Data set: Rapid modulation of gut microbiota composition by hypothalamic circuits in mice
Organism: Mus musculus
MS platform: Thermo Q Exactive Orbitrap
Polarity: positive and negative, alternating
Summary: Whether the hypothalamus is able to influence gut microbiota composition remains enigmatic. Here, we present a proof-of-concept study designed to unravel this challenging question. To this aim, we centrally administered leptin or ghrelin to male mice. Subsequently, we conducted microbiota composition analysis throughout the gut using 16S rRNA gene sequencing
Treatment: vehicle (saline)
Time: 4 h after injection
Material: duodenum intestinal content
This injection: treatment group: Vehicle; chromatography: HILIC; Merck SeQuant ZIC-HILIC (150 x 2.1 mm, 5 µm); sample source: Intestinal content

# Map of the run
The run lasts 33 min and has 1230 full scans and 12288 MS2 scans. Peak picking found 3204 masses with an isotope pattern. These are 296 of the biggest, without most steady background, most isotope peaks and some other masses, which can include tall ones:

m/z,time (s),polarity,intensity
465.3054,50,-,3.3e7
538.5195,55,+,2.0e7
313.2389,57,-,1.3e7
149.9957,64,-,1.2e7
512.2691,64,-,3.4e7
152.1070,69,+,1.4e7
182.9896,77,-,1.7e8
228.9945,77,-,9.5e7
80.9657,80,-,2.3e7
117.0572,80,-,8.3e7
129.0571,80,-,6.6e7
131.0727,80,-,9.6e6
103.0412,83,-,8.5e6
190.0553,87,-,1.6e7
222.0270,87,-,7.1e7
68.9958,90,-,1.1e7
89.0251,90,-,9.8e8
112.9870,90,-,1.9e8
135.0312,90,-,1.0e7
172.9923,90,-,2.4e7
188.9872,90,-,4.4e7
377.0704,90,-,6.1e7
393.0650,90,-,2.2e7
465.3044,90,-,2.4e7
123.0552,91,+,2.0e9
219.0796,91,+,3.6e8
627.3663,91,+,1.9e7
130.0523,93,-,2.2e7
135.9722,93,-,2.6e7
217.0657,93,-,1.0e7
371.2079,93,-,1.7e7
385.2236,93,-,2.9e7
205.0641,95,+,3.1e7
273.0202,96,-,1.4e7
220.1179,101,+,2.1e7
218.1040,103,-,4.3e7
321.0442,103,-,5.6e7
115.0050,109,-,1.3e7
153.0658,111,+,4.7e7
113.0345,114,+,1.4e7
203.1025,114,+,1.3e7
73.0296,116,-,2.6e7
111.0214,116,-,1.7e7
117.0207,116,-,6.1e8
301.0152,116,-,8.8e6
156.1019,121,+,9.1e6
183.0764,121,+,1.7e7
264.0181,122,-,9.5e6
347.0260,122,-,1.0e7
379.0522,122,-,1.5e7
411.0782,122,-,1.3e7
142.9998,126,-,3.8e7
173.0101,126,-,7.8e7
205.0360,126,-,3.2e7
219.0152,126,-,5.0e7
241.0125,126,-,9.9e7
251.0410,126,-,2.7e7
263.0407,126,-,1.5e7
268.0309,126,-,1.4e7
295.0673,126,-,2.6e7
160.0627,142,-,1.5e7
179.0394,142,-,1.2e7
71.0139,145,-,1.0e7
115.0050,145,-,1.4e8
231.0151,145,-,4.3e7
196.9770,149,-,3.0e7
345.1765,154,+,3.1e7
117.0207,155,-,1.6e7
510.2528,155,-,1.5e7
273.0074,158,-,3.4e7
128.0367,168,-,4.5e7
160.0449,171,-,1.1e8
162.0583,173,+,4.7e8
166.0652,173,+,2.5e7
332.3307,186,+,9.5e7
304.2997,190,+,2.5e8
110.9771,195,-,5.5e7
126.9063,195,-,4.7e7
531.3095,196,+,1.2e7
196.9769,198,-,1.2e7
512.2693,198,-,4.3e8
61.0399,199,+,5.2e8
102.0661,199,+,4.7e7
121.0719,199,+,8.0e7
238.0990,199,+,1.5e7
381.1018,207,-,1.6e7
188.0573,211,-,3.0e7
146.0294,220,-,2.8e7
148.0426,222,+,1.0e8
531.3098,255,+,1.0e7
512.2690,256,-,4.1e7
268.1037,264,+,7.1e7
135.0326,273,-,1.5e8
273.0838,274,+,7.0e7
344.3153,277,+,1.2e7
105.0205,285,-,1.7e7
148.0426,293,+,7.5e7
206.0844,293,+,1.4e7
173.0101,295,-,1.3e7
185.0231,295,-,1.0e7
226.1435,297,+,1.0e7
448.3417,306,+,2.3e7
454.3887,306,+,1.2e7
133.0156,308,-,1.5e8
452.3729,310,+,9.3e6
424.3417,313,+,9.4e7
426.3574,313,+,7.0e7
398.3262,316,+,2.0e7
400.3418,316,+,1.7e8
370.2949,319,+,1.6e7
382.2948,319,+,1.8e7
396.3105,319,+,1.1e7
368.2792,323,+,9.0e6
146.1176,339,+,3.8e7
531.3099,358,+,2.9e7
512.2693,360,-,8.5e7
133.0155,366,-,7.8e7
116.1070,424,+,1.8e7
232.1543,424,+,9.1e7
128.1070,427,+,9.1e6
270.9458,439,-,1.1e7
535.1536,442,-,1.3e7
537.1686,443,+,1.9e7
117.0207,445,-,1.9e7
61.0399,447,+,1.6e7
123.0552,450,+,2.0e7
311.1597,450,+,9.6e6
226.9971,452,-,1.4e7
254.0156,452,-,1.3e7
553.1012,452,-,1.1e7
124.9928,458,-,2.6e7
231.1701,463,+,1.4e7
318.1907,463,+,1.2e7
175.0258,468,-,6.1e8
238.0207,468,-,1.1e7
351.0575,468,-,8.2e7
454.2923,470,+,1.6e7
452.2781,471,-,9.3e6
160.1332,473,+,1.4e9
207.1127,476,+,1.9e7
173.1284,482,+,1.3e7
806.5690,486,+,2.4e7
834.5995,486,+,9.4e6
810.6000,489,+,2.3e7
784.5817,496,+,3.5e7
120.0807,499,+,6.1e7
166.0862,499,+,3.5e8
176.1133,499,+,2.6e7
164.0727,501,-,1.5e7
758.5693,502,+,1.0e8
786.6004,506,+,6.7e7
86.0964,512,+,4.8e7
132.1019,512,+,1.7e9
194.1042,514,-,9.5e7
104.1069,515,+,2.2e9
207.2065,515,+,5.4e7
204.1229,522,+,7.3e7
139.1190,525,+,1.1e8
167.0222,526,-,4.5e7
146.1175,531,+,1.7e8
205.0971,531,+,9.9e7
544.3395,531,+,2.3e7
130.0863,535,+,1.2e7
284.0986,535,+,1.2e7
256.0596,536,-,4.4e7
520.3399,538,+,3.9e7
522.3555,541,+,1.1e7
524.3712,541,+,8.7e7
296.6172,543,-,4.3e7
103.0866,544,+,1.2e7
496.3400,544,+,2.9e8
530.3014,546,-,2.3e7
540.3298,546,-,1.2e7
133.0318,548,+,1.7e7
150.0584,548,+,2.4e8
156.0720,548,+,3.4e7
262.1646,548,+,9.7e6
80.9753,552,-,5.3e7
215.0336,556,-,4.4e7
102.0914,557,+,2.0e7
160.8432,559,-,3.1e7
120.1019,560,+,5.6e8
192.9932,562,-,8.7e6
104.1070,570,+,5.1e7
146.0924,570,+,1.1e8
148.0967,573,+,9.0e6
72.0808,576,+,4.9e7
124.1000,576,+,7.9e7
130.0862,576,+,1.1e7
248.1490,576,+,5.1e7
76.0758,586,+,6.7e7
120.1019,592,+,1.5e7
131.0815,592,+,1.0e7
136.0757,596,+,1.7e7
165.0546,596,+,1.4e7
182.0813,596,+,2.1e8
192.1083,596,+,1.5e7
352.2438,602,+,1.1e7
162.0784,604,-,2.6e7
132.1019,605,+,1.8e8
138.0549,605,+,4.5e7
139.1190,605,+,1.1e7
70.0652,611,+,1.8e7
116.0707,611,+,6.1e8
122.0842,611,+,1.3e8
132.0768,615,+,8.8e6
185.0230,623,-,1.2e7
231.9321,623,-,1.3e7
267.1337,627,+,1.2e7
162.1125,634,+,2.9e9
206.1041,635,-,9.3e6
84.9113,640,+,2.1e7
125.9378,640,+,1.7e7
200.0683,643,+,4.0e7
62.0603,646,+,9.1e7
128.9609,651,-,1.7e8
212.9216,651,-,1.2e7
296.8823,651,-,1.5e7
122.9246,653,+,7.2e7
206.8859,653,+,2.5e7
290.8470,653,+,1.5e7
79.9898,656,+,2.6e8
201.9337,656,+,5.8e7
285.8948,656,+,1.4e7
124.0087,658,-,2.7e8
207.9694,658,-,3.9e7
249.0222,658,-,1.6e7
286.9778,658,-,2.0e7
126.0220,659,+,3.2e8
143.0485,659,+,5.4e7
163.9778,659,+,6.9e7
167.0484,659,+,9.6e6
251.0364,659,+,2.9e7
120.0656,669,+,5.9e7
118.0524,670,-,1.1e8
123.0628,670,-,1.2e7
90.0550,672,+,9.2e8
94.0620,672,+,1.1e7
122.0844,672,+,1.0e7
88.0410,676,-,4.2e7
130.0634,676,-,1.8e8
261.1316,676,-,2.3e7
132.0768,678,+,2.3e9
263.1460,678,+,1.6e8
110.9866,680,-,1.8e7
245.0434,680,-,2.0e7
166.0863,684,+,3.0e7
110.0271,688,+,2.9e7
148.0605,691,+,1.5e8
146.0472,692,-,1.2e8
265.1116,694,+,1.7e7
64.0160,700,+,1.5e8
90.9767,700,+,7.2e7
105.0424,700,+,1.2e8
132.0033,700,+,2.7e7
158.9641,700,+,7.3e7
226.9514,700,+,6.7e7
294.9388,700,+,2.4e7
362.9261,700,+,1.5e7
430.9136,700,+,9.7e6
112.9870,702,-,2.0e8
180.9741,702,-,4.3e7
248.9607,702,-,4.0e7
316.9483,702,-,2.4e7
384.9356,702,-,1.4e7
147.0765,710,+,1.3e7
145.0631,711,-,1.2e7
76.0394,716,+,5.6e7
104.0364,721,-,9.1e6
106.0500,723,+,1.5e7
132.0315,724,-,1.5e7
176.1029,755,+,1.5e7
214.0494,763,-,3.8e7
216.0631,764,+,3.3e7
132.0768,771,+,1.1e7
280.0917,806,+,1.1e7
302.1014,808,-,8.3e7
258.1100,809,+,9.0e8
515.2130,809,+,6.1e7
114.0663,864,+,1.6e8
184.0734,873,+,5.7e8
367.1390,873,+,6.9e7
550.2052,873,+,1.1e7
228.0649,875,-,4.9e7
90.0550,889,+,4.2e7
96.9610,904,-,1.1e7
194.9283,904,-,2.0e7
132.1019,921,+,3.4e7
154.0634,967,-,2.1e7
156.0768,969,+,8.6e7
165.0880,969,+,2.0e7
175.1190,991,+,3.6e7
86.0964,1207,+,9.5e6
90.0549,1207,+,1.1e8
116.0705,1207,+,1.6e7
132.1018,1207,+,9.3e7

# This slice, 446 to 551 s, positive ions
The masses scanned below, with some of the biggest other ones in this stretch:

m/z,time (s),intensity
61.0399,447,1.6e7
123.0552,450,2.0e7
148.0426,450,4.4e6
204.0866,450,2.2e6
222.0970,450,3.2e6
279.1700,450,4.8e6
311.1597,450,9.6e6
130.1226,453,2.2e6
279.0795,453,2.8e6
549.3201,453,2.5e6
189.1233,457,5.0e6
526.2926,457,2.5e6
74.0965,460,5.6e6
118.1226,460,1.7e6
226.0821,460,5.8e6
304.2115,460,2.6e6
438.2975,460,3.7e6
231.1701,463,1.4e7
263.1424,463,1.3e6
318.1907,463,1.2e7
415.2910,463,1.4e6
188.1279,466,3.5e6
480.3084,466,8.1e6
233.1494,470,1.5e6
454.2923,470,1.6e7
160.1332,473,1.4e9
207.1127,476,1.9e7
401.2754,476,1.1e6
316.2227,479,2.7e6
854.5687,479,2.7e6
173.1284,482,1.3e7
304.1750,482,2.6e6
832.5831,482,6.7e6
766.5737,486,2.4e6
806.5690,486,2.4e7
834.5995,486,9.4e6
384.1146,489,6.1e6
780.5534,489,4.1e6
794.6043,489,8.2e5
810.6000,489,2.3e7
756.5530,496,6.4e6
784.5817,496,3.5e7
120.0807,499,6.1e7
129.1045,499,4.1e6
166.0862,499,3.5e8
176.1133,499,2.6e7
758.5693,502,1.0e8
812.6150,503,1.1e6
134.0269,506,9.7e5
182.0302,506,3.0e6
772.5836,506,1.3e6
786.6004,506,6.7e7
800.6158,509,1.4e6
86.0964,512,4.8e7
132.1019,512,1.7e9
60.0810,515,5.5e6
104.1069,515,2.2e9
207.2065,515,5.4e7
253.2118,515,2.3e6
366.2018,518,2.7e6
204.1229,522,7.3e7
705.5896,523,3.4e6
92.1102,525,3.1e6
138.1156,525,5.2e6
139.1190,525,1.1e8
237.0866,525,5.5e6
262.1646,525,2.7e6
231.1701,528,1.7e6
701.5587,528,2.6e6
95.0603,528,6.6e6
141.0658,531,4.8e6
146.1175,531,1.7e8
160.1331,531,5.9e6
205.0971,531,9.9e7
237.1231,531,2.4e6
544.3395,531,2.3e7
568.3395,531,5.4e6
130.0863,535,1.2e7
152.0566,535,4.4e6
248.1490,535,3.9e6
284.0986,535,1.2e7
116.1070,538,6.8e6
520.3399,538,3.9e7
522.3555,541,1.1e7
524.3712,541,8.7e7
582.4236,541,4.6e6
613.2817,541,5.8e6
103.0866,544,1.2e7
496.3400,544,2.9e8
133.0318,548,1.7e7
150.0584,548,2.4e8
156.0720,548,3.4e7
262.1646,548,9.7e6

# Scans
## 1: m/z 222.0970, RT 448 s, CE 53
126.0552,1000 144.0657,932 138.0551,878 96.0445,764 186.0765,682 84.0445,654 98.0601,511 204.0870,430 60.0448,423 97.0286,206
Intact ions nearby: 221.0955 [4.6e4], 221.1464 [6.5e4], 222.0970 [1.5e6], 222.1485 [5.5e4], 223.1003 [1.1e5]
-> Likely formula C8H15NO6 ([M+H]+, ion C8H16NO6+). Class: Organooxygen compounds.
Ranked candidates for C8H15NO6 [M+H]+: N-acetylglucosamine, CC(=O)NC1C(O)OC(CO)C(O)C1O (37%) | N-Acetyl-D-Mannosamine, CC(=O)NC(C=O)C(O)C(O)C(O)CO (11%) | CC(=O)NC(C(=O)C(O)CO)C(O)CO (4%) | other (48%)
Assigned peaks: 204.0870 = C8H14NO5+ | 186.0765 = C8H12NO4+ | 144.0657 = C6H10NO3+ | 138.0551 = C7H8NO2+ | 126.0552 = C6H8NO2+ | 98.0601 = C5H8NO+ | 97.0286 = C5H5O2+ | 96.0445 = C5H6NO+ | 84.0445 = C4H6NO+ | 60.0448 = C2H6NO+

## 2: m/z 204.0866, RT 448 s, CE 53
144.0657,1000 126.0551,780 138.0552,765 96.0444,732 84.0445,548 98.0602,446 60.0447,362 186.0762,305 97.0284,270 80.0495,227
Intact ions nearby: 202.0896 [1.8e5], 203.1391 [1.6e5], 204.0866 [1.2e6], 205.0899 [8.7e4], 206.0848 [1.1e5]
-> Comes out with scan 1, and together they fit one molecule, C8H15NO6, as [M+H]+ there and [M+H-H2O]+ here. The ion is then C8H14NO5+.
Assigned peaks: 186.0762 = C8H12NO4+ | 144.0657 = C6H10NO3+ | 138.0552 = C7H8NO2+ | 126.0551 = C6H8NO2+ | 98.0602 = C5H8NO+ | 97.0284 = C5H5O2+ | 96.0444 = C5H6NO+ | 84.0445 = C4H6NO+ | 80.0495 = C5H6N+ | 60.0447 = C2H6NO+

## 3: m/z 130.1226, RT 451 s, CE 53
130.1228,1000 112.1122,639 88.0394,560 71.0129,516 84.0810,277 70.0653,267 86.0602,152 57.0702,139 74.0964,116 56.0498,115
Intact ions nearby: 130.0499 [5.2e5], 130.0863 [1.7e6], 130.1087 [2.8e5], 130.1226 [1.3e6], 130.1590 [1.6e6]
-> Likely formula C7H15NO ([M+H]+, ion C7H16NO+).
Assigned peaks: 130.1228 = C7H16NO+ (precursor) | 112.1122 = C7H14N+ | 86.0602 = C4H8NO+ | 84.0810 = C5H10N+ | 74.0964 = C4H12N+ | 70.0653 = C4H8N+ | 57.0702 = C4H9+ | 56.0498 = C3H6N+

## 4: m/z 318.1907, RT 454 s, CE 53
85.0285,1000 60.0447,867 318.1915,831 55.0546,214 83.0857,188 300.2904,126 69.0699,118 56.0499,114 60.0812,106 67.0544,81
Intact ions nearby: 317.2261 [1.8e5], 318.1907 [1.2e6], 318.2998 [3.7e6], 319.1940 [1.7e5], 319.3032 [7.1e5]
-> Likely formula C15H27NO6 ([M+H]+, ion C15H28NO6+). A better scan would help confirm this. The spectrum may be mixed.
Assigned peaks: 318.1915 = C15H28NO6+ (precursor) | 85.0285 = C4H5O2+ | 83.0857 = C6H11+ | 69.0699 = C5H9+ | 67.0544 = C5H7+ | 60.0812 = C3H10N+ | 60.0447 = C2H6NO+ | 56.0499 = C3H6N+ | 55.0546 = C4H7+

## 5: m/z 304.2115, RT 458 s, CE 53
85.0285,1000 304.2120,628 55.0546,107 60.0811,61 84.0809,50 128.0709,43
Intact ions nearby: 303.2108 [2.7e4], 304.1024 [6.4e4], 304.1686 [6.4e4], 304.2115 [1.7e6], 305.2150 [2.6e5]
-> Lipid: CAR 8:0;O (C15H29NO5, [M+H]+).
Assigned peaks: 304.2120 = C15H30NO5+ (precursor) | 128.0709 = C6H10NO2+ | 85.0285 = C4H5O2+ | 84.0809 = C5H10N+ | 60.0811 = C3H10N+ | 55.0546 = C4H7+

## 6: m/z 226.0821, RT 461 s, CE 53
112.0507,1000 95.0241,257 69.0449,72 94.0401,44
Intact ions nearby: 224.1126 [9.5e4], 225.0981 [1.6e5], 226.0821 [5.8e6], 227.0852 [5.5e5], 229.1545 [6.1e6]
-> Ion formula C9H12N3O4+; adduct and structure open.
Assigned peaks: 112.0507 = C4H6N3O+ | 95.0241 = C4H3N2O+ | 94.0401 = C4H4N3+ | 69.0449 = C3H5N2+

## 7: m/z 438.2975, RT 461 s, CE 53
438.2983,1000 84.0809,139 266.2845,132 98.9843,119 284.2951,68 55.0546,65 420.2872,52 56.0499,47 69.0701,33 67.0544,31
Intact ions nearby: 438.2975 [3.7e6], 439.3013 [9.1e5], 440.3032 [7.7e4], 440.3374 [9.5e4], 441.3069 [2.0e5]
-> Likely formula C21H44NO6P ([M+H]+, ion C21H45NO6P+).
Ranked candidates for C21H44NO6P [M+H]+: CCCCCCCCCCCCCCC=CNCCOP(=O)(O)OCC(O)CO (in silico) (6%) | CCCCCCCCCCCCCCC=COCC(CO)OP(=O)(O)OCCN (5%) | other (89%)
Assigned peaks: 438.2983 = C21H45NO6P+ (precursor) | 420.2872 = C21H43NO5P+ | 284.2951 = C18H38NO+ | 266.2845 = C18H36N+ | 98.9843 = H4O4P+ | 84.0809 = C5H10N+ | 69.0701 = C5H9+ | 67.0544 = C5H7+ | 56.0499 = C3H6N+ | 55.0546 = C4H7+

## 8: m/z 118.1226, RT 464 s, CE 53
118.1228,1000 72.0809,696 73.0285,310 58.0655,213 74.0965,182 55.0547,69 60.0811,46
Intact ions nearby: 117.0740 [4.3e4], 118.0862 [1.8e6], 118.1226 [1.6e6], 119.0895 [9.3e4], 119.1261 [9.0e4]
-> Tentatively N,N-Diethylethanolamine, CCN(CC)CCO (C6H15NO, [M+H]+). The spectrum may be mixed.
Ranked candidates for C6H15NO [M+H]+: N,N-Diethylethanolamine, CCN(CC)CCO (61%) | other (39%)
Assigned peaks: 118.1228 = C6H16NO+ (precursor) | 74.0965 = C4H12N+ | 72.0809 = C4H10N+ | 60.0811 = C3H10N+ | 58.0655 = C3H8N+ | 55.0547 = C4H7+

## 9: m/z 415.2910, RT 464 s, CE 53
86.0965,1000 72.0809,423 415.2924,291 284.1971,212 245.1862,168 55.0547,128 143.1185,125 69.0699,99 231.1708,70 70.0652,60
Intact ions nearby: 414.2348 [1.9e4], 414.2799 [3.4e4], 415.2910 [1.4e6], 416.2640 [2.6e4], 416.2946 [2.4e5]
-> Likely formula C20H38N4O5 ([M+H]+, ion C20H39N4O5+). Class: Polypeptides.
Ranked candidates for C20H38N4O5 [M+H]+: CCC(C)C(NC(=O)C(NC(=O)C(NC(=O)C(C)N)C(C)CC)C(C)C)C(=O)O (in silico) (7%) | CCC(C)C(NC(=O)C(C)N)C(=O)NC(C(=O)NC(CC(C)C)C(=O)O)C(C)C (in silico) (3%) | other (90%)
Assigned peaks: 415.2924 = C20H39N4O5+ (precursor) | 284.1971 = C14H26N3O3+ | 245.1862 = C12H25N2O3+ | 231.1708 = C11H23N2O3+ | 143.1185 = C7H15N2O+ | 86.0965 = C5H12N+ | 72.0809 = C4H10N+ | 70.0652 = C4H8N+ | 69.0699 = C5H9+ | 55.0547 = C4H7+

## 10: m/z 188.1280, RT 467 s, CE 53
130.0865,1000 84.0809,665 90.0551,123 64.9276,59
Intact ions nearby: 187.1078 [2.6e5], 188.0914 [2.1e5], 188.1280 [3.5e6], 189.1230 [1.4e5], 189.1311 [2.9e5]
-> Likely formula C9H17NO3 ([M+H]+, ion C9H18NO3+).
Ranked candidates for C9H17NO3 [M+H]+: CC(=O)CC(C)NC(C)(C)C(=O)O (18%) | CC(=O)CC(C)(C)NC(C)C(=O)O (in silico) (7%) | other (75%)
Assigned peaks: 130.0865 = C6H12NO2+ | 90.0551 = C3H8NO2+ | 84.0809 = C5H10N+

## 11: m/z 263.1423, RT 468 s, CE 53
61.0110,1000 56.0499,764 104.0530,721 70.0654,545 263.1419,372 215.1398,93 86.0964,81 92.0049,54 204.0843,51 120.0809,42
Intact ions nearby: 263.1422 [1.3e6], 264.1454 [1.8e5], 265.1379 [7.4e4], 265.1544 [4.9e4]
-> Likely formula C11H22N2O3S ([M+H]+, ion C11H23N2O3S+).
Ranked candidates for C11H22N2O3S [M+H]+: methionylisoleucine, CCC(C)C(NC(=O)C(N)CCSC)C(=O)O (42%) | other (58%)
Assigned peaks: 263.1419 = C11H23N2O3S+ (precursor) | 215.1398 = C10H19N2O3+ | 120.0809 = C8H10N+ | 104.0530 = C4H10NS+ | 86.0964 = C5H12N+ | 70.0654 = C4H8N+ | 61.0110 = C2H5S+ | 56.0499 = C3H6N+

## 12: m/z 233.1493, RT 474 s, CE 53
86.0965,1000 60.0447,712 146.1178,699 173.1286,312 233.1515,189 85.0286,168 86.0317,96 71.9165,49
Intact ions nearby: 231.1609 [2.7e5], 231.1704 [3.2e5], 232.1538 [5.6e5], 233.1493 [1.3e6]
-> Likely formula C10H20N2O4 ([M+H]+, ion C10H21N2O4+).
Ranked candidates for C10H20N2O4 [M+H]+: CCC(C)C(NC(=O)C(N)CO)C(=O)OC (in silico) (12%) | other (88%)
Assigned peaks: 233.1515 = C10H21N2O4+ (precursor) | 173.1286 = C8H17N2O2+ | 146.1178 = C7H16NO2+ | 86.0965 = C5H12N+ | 85.0286 = C4H5O2+ | 60.0447 = C2H6NO+

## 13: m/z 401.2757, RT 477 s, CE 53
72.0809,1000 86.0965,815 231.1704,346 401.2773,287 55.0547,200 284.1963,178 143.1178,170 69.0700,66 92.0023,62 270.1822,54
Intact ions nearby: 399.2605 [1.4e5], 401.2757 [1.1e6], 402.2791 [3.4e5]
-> Likely formula C19H36N4O5 ([M+H]+, ion C19H37N4O5+).
Ranked candidates for C19H36N4O5 [M+H]+: CC(C)CC(NC(=O)C(NC(=O)C(C)NC(=O)C(N)C(C)C)C(C)C)C(=O)O (in silico) (14%) | CCC(C)C(NC(=O)C(NC(=O)C(C)NC(=O)C(N)C(C)C)C(C)C)C(=O)O (11%) | other (75%)
Assigned peaks: 401.2773 = C19H37N4O5+ (precursor) | 284.1963 = C14H26N3O3+ | 270.1822 = C13H24N3O3+ | 231.1704 = C11H23N2O3+ | 143.1178 = C7H15N2O+ | 86.0965 = C5H12N+ | 72.0809 = C4H10N+ | 69.0700 = C5H9+ | 55.0547 = C4H7+

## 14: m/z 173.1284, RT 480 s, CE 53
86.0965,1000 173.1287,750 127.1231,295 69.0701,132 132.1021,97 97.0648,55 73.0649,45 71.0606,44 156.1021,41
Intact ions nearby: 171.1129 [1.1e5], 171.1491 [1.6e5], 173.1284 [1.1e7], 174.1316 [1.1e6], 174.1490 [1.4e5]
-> Likely formula C8H16N2O2 ([M+H]+, ion C8H17N2O2+). Class: Carboxylic acids and derivatives.
Ranked candidates for C8H16N2O2 [M+H]+: CC(N)=NC(CC(C)C)C(=O)O (in silico) (13%) | other (87%)
Assigned peaks: 173.1287 = C8H17N2O2+ (precursor) | 156.1021 = C8H14NO2+ | 132.1021 = C6H14NO2+ | 127.1231 = C7H15N2+ | 97.0648 = C6H9O+ | 86.0965 = C5H12N+ | 73.0649 = C4H9O+ | 71.0606 = C3H7N2+ | 69.0701 = C5H9+

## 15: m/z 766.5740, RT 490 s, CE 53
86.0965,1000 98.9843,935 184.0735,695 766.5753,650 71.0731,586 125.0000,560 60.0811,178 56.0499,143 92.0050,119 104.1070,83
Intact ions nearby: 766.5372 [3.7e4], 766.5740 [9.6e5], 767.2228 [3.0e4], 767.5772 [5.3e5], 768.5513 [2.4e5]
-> ether phosphatidylcholine; PC O-36:5; C44H80NO7P; [M+H]+. Sum composition; the individual chains are not resolved.
Assigned peaks: 766.5753 = C44H81NO7P+ (precursor) | 184.0735 = C5H15NO4P+ | 125.0000 = C2H6O4P+ | 104.1070 = C5H14NO+ | 98.9843 = H4O4P+ | 86.0965 = C5H12N+ | 60.0811 = C3H10N+ | 56.0499 = C3H6N+

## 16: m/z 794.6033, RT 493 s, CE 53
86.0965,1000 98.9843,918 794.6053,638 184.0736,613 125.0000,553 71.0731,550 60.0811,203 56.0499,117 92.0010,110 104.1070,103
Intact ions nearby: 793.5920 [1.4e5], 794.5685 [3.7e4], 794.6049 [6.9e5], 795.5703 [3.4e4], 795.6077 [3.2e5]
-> Level 3: PC O-38:5 | C46H84NO7P | [M+H]+.
Assigned peaks: 794.6053 = C46H85NO7P+ (precursor) | 184.0736 = C5H15NO4P+ | 125.0000 = C2H6O4P+ | 104.1070 = C5H14NO+ | 98.9843 = H4O4P+ | 86.0965 = C5H12N+ | 60.0811 = C3H10N+ | 56.0499 = C3H6N+

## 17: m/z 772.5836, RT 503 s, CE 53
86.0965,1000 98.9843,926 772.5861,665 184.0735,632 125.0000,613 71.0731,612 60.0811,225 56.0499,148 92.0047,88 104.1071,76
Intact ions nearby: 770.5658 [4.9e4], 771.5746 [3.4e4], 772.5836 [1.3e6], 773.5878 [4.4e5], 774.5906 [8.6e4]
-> Ion formula C43H83NO8P+; adduct and structure open.
Assigned peaks: 772.5861 = C43H83NO8P+ (precursor) | 184.0735 = C5H15NO4P+ | 125.0000 = C2H6O4P+ | 104.1071 = C5H14NO+ | 98.9843 = H4O4P+ | 86.0965 = C5H12N+ | 60.0811 = C3H10N+ | 56.0499 = C3H6N+

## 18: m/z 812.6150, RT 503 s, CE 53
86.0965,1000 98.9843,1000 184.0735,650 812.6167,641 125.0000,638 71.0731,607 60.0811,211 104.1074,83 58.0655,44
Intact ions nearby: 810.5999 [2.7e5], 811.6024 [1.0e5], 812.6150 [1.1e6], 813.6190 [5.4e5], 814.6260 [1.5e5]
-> phosphatidylcholine; PC 38:3; C46H86NO8P; [M+H]+. Only the total of carbons and double bonds is known.
Assigned peaks: 812.6167 = C46H87NO8P+ (precursor) | 184.0735 = C5H15NO4P+ | 125.0000 = C2H6O4P+ | 104.1074 = C5H14NO+ | 98.9843 = H4O4P+ | 86.0965 = C5H12N+ | 60.0811 = C3H10N+ | 58.0655 = C3H8N+

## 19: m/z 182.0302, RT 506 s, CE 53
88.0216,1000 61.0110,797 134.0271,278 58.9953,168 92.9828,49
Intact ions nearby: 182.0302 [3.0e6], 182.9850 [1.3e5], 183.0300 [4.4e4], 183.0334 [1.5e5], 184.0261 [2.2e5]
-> Ion formula C5H12NO2S2+; adduct and structure open.
Assigned peaks: 134.0271 = C4H8NO2S+ | 92.9828 = C2H5S2+ | 88.0216 = C3H6NS+ | 61.0110 = C2H5S+ | 58.9953 = C2H3S+

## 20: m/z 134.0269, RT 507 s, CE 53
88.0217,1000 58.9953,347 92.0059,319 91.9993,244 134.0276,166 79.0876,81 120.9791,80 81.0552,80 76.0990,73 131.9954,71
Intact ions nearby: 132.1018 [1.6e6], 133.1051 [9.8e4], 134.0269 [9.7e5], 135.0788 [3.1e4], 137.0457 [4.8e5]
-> Appears at about the same time as scan 19, which has this ion among its fragments, so it may be a piece broken off in the ion source. Without that clue: Likely formula C4H7NO2S ([M+H]+, ion C4H8NO2S+).
Ranked candidates for C4H7NO2S [M+H]+: Thiazolidine-4-carboxylic acid, O=C(O)C1CSCN1 (24%) | 1,3-thiazolidine-2-carboxylic acid, O=C(O)C1NCCS1 (4%) | other (72%)
Assigned peaks: 134.0276 = C4H8NO2S+ (precursor) | 88.0217 = C3H6NS+ | 58.9953 = C2H3S+

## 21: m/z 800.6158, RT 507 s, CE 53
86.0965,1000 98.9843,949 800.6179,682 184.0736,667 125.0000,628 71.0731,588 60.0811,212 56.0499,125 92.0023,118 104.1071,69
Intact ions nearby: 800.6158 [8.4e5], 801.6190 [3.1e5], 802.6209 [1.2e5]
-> Ion formula C45H87NO8P+; adduct and structure open.
Assigned peaks: 800.6179 = C45H87NO8P+ (precursor) | 184.0736 = C5H15NO4P+ | 125.0000 = C2H6O4P+ | 104.1071 = C5H14NO+ | 98.9843 = H4O4P+ | 86.0965 = C5H12N+ | 60.0811 = C3H10N+ | 56.0499 = C3H6N+

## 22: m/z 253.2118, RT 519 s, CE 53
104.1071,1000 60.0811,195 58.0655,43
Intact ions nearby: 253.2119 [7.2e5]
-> By mass alone: 104.1071 C5H14NO+, 60.0811 C3H10N+.

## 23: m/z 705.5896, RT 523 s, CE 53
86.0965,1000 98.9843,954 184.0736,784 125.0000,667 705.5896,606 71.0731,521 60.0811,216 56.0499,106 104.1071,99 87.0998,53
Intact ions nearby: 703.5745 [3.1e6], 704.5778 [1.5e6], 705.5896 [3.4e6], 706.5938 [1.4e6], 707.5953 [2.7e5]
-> Lipid: SM 34:0;O2 (C39H81N2O6P, [M+H]+).
Assigned peaks: 705.5896 = C39H82N2O6P+ (precursor) | 184.0736 = C5H15NO4P+ | 125.0000 = C2H6O4P+ | 104.1071 = C5H14NO+ | 98.9843 = H4O4P+ | 86.0965 = C5H12N+ | 60.0811 = C3H10N+ | 56.0499 = C3H6N+

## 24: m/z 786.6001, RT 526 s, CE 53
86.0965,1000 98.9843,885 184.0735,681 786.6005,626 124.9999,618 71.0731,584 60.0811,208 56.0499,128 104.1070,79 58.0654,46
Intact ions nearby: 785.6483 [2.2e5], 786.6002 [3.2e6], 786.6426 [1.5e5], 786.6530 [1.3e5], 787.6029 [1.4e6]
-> Level 3: PC 36:2 | C44H84NO8P | [M+H]+.
Assigned peaks: 786.6005 = C44H85NO8P+ (precursor) | 184.0735 = C5H15NO4P+ | 124.9999 = C2H6O4P+ | 104.1070 = C5H14NO+ | 98.9843 = H4O4P+ | 86.0965 = C5H12N+ | 60.0811 = C3H10N+ | 58.0654 = C3H8N+ | 56.0499 = C3H6N+

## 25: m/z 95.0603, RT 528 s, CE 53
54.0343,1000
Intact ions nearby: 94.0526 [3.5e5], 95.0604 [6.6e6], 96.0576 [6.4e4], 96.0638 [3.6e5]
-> Ion formula C5H7N2+; adduct and structure open. Possibly formed in the source.
Assigned peaks: 54.0343 = C3H4N+

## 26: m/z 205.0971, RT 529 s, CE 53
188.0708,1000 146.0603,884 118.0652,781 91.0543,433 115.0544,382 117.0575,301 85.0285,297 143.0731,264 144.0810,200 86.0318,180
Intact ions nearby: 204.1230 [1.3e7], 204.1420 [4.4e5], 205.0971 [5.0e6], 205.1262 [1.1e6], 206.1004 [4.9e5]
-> Tryptophan, C11H12N2O2, [M+H]+, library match (level 2). SMILES NC(Cc1c[nH]c2ccccc12)C(=O)O.
Assigned peaks: 188.0708 = C11H10NO2+ | 146.0603 = C9H8NO+ | 144.0810 = C10H10N+ | 143.0731 = C10H9N+• | 118.0652 = C8H8N+ | 117.0575 = C8H7N+• | 115.0544 = C9H7+ | 91.0543 = C7H7+

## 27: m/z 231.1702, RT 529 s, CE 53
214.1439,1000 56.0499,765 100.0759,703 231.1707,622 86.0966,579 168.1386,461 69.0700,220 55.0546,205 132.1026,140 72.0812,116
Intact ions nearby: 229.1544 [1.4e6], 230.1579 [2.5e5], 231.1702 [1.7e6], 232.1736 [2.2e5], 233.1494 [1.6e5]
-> [M+H]+ of C11H22N2O3; a weak lead is 2-(5-aminopentanoylamino)-4-methylpentanoic acid, CC(C)CC(NC(=O)CCCCN)C(=O)O or something close to it.
Assigned peaks: 231.1707 = C11H23N2O3+ (precursor) | 214.1439 = C11H20NO3+ | 168.1386 = C10H18NO+ | 132.1026 = C6H14NO2+ | 100.0759 = C5H10NO+ | 86.0966 = C5H12N+ | 72.0812 = C4H10N+ | 69.0700 = C5H9+ | 56.0499 = C3H6N+ | 55.0546 = C4H7+

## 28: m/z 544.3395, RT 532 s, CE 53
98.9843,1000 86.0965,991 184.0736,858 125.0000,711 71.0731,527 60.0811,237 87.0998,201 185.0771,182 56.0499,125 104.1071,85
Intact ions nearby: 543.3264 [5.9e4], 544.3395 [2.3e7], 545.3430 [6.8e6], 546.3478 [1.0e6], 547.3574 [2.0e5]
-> [M+H]+ of LPC 20:4, C28H50NO7P (rule-based lipid annotation).
Assigned peaks: 184.0736 = C5H15NO4P+ | 125.0000 = C2H6O4P+ | 104.1071 = C5H14NO+ | 98.9843 = H4O4P+ | 86.0965 = C5H12N+ | 60.0811 = C3H10N+ | 56.0499 = C3H6N+

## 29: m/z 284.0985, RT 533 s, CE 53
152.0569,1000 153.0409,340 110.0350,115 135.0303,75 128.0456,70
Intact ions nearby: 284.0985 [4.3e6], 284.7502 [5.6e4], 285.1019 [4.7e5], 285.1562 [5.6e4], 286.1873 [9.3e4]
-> Likely formula C10H13N5O5 ([M+H]+, ion C10H14N5O5+).
Ranked candidates for C10H13N5O5 [M+H]+: Guanosine, Nc1nc2c(ncn2C2OC(CO)C(O)C2O)c(=O)[nH]1 (43%) | other (57%)
Assigned peaks: 153.0409 = C5H5N4O2+ | 152.0569 = C5H6N5O+ | 135.0303 = C5H3N4O+ | 128.0456 = C4H6N3O2+ | 110.0350 = C4H4N3O+

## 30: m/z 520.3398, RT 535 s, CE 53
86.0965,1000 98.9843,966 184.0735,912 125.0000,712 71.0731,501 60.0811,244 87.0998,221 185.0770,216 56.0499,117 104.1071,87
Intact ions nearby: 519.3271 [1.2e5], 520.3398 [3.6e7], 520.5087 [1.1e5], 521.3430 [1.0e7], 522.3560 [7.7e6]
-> lysophosphatidylcholine; LPC 18:2; C26H50NO7P; [M+H]+. The chain is known only by its carbons and double bonds.
Assigned peaks: 184.0735 = C5H15NO4P+ | 125.0000 = C2H6O4P+ | 104.1071 = C5H14NO+ | 98.9843 = H4O4P+ | 86.0965 = C5H12N+ | 60.0811 = C3H10N+ | 56.0499 = C3H6N+

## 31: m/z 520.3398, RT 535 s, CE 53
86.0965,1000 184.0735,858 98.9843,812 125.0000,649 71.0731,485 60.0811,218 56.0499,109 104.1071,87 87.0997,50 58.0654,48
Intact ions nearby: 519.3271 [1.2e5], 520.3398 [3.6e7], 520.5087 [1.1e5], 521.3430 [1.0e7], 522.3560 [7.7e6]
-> [M+H]+ of LPC 18:2, C26H50NO7P (rule-based lipid annotation).
Assigned peaks: 184.0735 = C5H15NO4P+ | 125.0000 = C2H6O4P+ | 104.1071 = C5H14NO+ | 98.9843 = H4O4P+ | 86.0965 = C5H12N+ | 60.0811 = C3H10N+ | 58.0654 = C3H8N+ | 56.0499 = C3H6N+

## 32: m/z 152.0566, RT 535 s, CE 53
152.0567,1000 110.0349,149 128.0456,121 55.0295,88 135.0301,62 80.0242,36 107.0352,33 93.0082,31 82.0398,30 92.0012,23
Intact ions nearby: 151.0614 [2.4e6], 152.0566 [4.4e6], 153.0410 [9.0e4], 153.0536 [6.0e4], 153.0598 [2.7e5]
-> Appears at about the same time as scan 29, whose fragments include this mass, so it may be a piece formed before the scan. Without that clue: Ion formula C5H6N5O+; adduct and structure open. Class: Imidazopyrimidines.
Assigned peaks: 152.0567 = C5H6N5O+ (precursor) | 135.0301 = C5H3N4O+ | 110.0349 = C4H4N3O+ | 107.0352 = C4H3N4+ | 93.0082 = C4HN2O+ | 92.0012 = C4N2O+• | 82.0398 = C3H4N3+ | 80.0242 = C3H2N3+ | 55.0295 = C2H3N2+

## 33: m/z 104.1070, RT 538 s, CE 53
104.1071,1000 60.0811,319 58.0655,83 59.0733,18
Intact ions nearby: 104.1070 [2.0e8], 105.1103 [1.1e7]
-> Ion formula C5H14NO+; adduct and structure open. Class: Organonitrogen compounds. Possibly formed in the source.
Assigned peaks: 104.1071 = C5H14NO+ (precursor) | 60.0811 = C3H10N+ | 58.0655 = C3H8N+

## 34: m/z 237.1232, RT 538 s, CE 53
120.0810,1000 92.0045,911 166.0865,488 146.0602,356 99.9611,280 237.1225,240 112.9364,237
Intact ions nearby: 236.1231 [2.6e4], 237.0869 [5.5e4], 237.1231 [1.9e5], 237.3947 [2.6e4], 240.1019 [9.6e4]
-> [M+H]+ of C12H16N2O3; a weak lead is Ala-phe, CC(N)C(=O)NC(Cc1ccccc1)C(=O)O or something close to it. A better scan would help confirm this.
Ranked candidates for C12H16N2O3 [M+H]+: Ala-phe, CC(N)C(=O)NC(Cc1ccccc1)C(=O)O (9%) | beta-Ala-Phe, NCCC(=O)NC(Cc1ccccc1)C(=O)O (4%) | other (87%)
Assigned peaks: 237.1225 = C12H17N2O3+ (precursor) | 166.0865 = C9H12NO2+ | 146.0602 = C9H8NO+ | 120.0810 = C8H10N+

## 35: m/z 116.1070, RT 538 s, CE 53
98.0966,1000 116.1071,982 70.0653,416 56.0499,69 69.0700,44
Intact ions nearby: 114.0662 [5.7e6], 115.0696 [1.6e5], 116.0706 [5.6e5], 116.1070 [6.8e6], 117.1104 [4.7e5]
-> Ion formula C6H14NO+; adduct and structure open.
Assigned peaks: 116.1071 = C6H14NO+ (precursor) | 98.0966 = C6H12N+ | 70.0653 = C4H8N+ | 69.0700 = C5H9+ | 56.0499 = C3H6N+

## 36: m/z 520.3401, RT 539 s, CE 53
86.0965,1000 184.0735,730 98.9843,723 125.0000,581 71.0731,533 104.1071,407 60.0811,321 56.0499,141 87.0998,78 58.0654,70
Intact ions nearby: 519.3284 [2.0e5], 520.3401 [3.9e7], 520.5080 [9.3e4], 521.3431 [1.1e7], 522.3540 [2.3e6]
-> [M+H]+ of LPC 18:2, C26H50NO7P (rule-based lipid annotation). Double-bond position and branching are not determined.
Assigned peaks: 184.0735 = C5H15NO4P+ | 125.0000 = C2H6O4P+ | 104.1071 = C5H14NO+ | 98.9843 = H4O4P+ | 86.0965 = C5H12N+ | 60.0811 = C3H10N+ | 58.0654 = C3H8N+ | 56.0499 = C3H6N+

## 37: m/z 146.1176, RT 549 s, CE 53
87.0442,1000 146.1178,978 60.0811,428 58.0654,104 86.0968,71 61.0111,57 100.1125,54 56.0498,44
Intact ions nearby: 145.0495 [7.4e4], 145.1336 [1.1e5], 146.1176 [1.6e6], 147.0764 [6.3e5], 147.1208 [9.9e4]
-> Ion formula C7H16NO2+; adduct and structure open.
Assigned peaks: 146.1178 = C7H16NO2+ (precursor) | 100.1125 = C6H14N+ | 87.0442 = C4H7O2+ | 86.0968 = C5H12N+ | 60.0811 = C3H10N+ | 58.0654 = C3H8N+ | 56.0498 = C3H6N+

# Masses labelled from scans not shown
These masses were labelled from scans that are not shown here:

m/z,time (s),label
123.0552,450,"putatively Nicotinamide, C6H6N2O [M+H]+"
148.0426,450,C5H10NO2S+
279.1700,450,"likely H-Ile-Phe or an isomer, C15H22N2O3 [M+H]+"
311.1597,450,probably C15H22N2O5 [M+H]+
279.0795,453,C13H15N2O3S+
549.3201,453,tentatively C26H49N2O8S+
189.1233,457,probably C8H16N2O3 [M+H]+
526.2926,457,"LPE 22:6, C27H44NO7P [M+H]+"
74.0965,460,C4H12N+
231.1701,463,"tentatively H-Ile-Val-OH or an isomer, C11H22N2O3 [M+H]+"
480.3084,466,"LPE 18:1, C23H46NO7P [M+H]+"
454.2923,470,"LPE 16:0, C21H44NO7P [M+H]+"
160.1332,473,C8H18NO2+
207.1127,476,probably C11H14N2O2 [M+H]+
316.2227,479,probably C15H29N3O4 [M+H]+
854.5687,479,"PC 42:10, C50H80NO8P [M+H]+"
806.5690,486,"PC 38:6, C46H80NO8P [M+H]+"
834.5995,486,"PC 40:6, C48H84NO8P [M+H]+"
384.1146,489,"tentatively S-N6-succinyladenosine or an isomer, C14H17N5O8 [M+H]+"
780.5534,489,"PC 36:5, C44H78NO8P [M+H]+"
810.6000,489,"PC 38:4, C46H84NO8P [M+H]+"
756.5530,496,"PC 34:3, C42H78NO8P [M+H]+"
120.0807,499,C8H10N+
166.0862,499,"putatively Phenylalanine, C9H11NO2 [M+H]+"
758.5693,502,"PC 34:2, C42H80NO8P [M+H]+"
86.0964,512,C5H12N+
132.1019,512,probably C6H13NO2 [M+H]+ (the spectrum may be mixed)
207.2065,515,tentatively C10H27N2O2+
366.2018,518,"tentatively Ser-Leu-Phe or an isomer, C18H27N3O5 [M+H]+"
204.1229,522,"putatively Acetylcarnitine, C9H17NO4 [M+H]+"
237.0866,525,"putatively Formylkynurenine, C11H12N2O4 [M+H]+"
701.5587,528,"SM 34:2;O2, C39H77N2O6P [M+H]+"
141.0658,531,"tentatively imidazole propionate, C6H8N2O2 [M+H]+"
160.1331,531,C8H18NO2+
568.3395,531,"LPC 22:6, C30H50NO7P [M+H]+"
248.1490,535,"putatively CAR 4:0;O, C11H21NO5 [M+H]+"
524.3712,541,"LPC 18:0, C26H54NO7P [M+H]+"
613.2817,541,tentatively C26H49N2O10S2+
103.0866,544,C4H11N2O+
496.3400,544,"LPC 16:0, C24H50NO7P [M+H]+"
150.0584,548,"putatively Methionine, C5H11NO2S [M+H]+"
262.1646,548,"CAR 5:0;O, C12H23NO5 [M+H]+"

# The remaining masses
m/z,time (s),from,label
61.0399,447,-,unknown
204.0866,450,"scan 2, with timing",probably [M+H-H2O]+ of the molecule that gives 222.0970 (C8H15NO6)
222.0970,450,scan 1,probably C8H15NO6 [M+H]+
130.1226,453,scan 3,probably C7H15NO [M+H]+
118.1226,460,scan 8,"tentatively N,N-Diethylethanolamine, C6H15NO [M+H]+ (the spectrum may be mixed), usually a lab contaminant"
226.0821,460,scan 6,C9H12N3O4+
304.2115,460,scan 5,"CAR 8:0;O, C15H29NO5 [M+H]+"
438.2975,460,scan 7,probably C21H44NO6P [M+H]+
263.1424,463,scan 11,probably C11H22N2O3S [M+H]+
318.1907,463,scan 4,probably C15H27NO6 [M+H]+ (the spectrum may be mixed)
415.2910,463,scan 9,probably C20H38N4O5 [M+H]+
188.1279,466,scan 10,probably C9H17NO3 [M+H]+
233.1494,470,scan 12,probably C10H20N2O4 [M+H]+
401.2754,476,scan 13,probably C19H36N4O5 [M+H]+
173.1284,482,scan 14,probably C8H16N2O2 [M+H]+
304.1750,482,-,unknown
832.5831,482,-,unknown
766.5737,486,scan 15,"PC O-36:5, C44H80NO7P [M+H]+"
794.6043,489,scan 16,"PC O-38:5, C46H84NO7P [M+H]+"
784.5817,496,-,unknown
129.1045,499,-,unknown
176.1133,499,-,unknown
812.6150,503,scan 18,"PC 38:3, C46H86NO8P [M+H]+"
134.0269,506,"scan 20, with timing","C4H8NO2S+, probably an in-source fragment of the molecule that gives 182.0302 (C5H12NO2S2+)"
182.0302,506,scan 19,C5H12NO2S2+
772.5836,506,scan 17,C43H83NO8P+
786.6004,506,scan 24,"PC 36:2, C44H84NO8P [M+H]+"
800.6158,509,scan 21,C45H87NO8P+
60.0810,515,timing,probably an in-source fragment of the molecule that gives 104.1069 (C5H14NO+)
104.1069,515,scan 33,C5H14NO+
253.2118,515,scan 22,unknown
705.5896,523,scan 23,"SM 34:0;O2, C39H81N2O6P [M+H]+"
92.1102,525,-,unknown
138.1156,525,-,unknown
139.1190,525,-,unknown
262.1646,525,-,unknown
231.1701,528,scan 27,"tentatively 2-(5-aminopentanoylamino)-4-methylpentanoic acid or an isomer, C11H22N2O3 [M+H]+"
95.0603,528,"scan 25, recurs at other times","C5H7N2+ (perhaps background, or a peak's tail)"
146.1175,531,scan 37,C7H16NO2+
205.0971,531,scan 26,"putatively Tryptophan, C11H12N2O2 [M+H]+"
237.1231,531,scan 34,"tentatively Ala-phe or an isomer, C12H16N2O3 [M+H]+"
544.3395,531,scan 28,"LPC 20:4, C28H50NO7P [M+H]+"
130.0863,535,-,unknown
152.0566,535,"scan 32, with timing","C5H6N5O+, probably an in-source fragment of the molecule that gives 284.0986 (C10H13N5O5)"
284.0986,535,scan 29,probably C10H13N5O5 [M+H]+
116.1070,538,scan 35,C6H14NO+
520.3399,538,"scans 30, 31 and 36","LPC 18:2, C26H50NO7P [M+H]+"
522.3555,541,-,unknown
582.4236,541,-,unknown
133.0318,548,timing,probably [M+H-NH3]+ of the molecule that gives 150.0584 (putatively Methionine)
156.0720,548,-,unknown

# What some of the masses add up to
- At 450 s, 2 masses probably come from one molecule, C8H15NO6: 222.0970 [M+H]+ and 204.0866 [M+H-H2O]+.
- At 535 s, 2 masses probably come from one molecule, C10H13N5O5: 284.0986 [M+H]+ and 152.0566 fragment.
- At 548 s, 2 masses probably come from one molecule, putatively Methionine (C5H11NO2S): 150.0584 [M+H]+ and 133.0318 [M+H-NH3]+.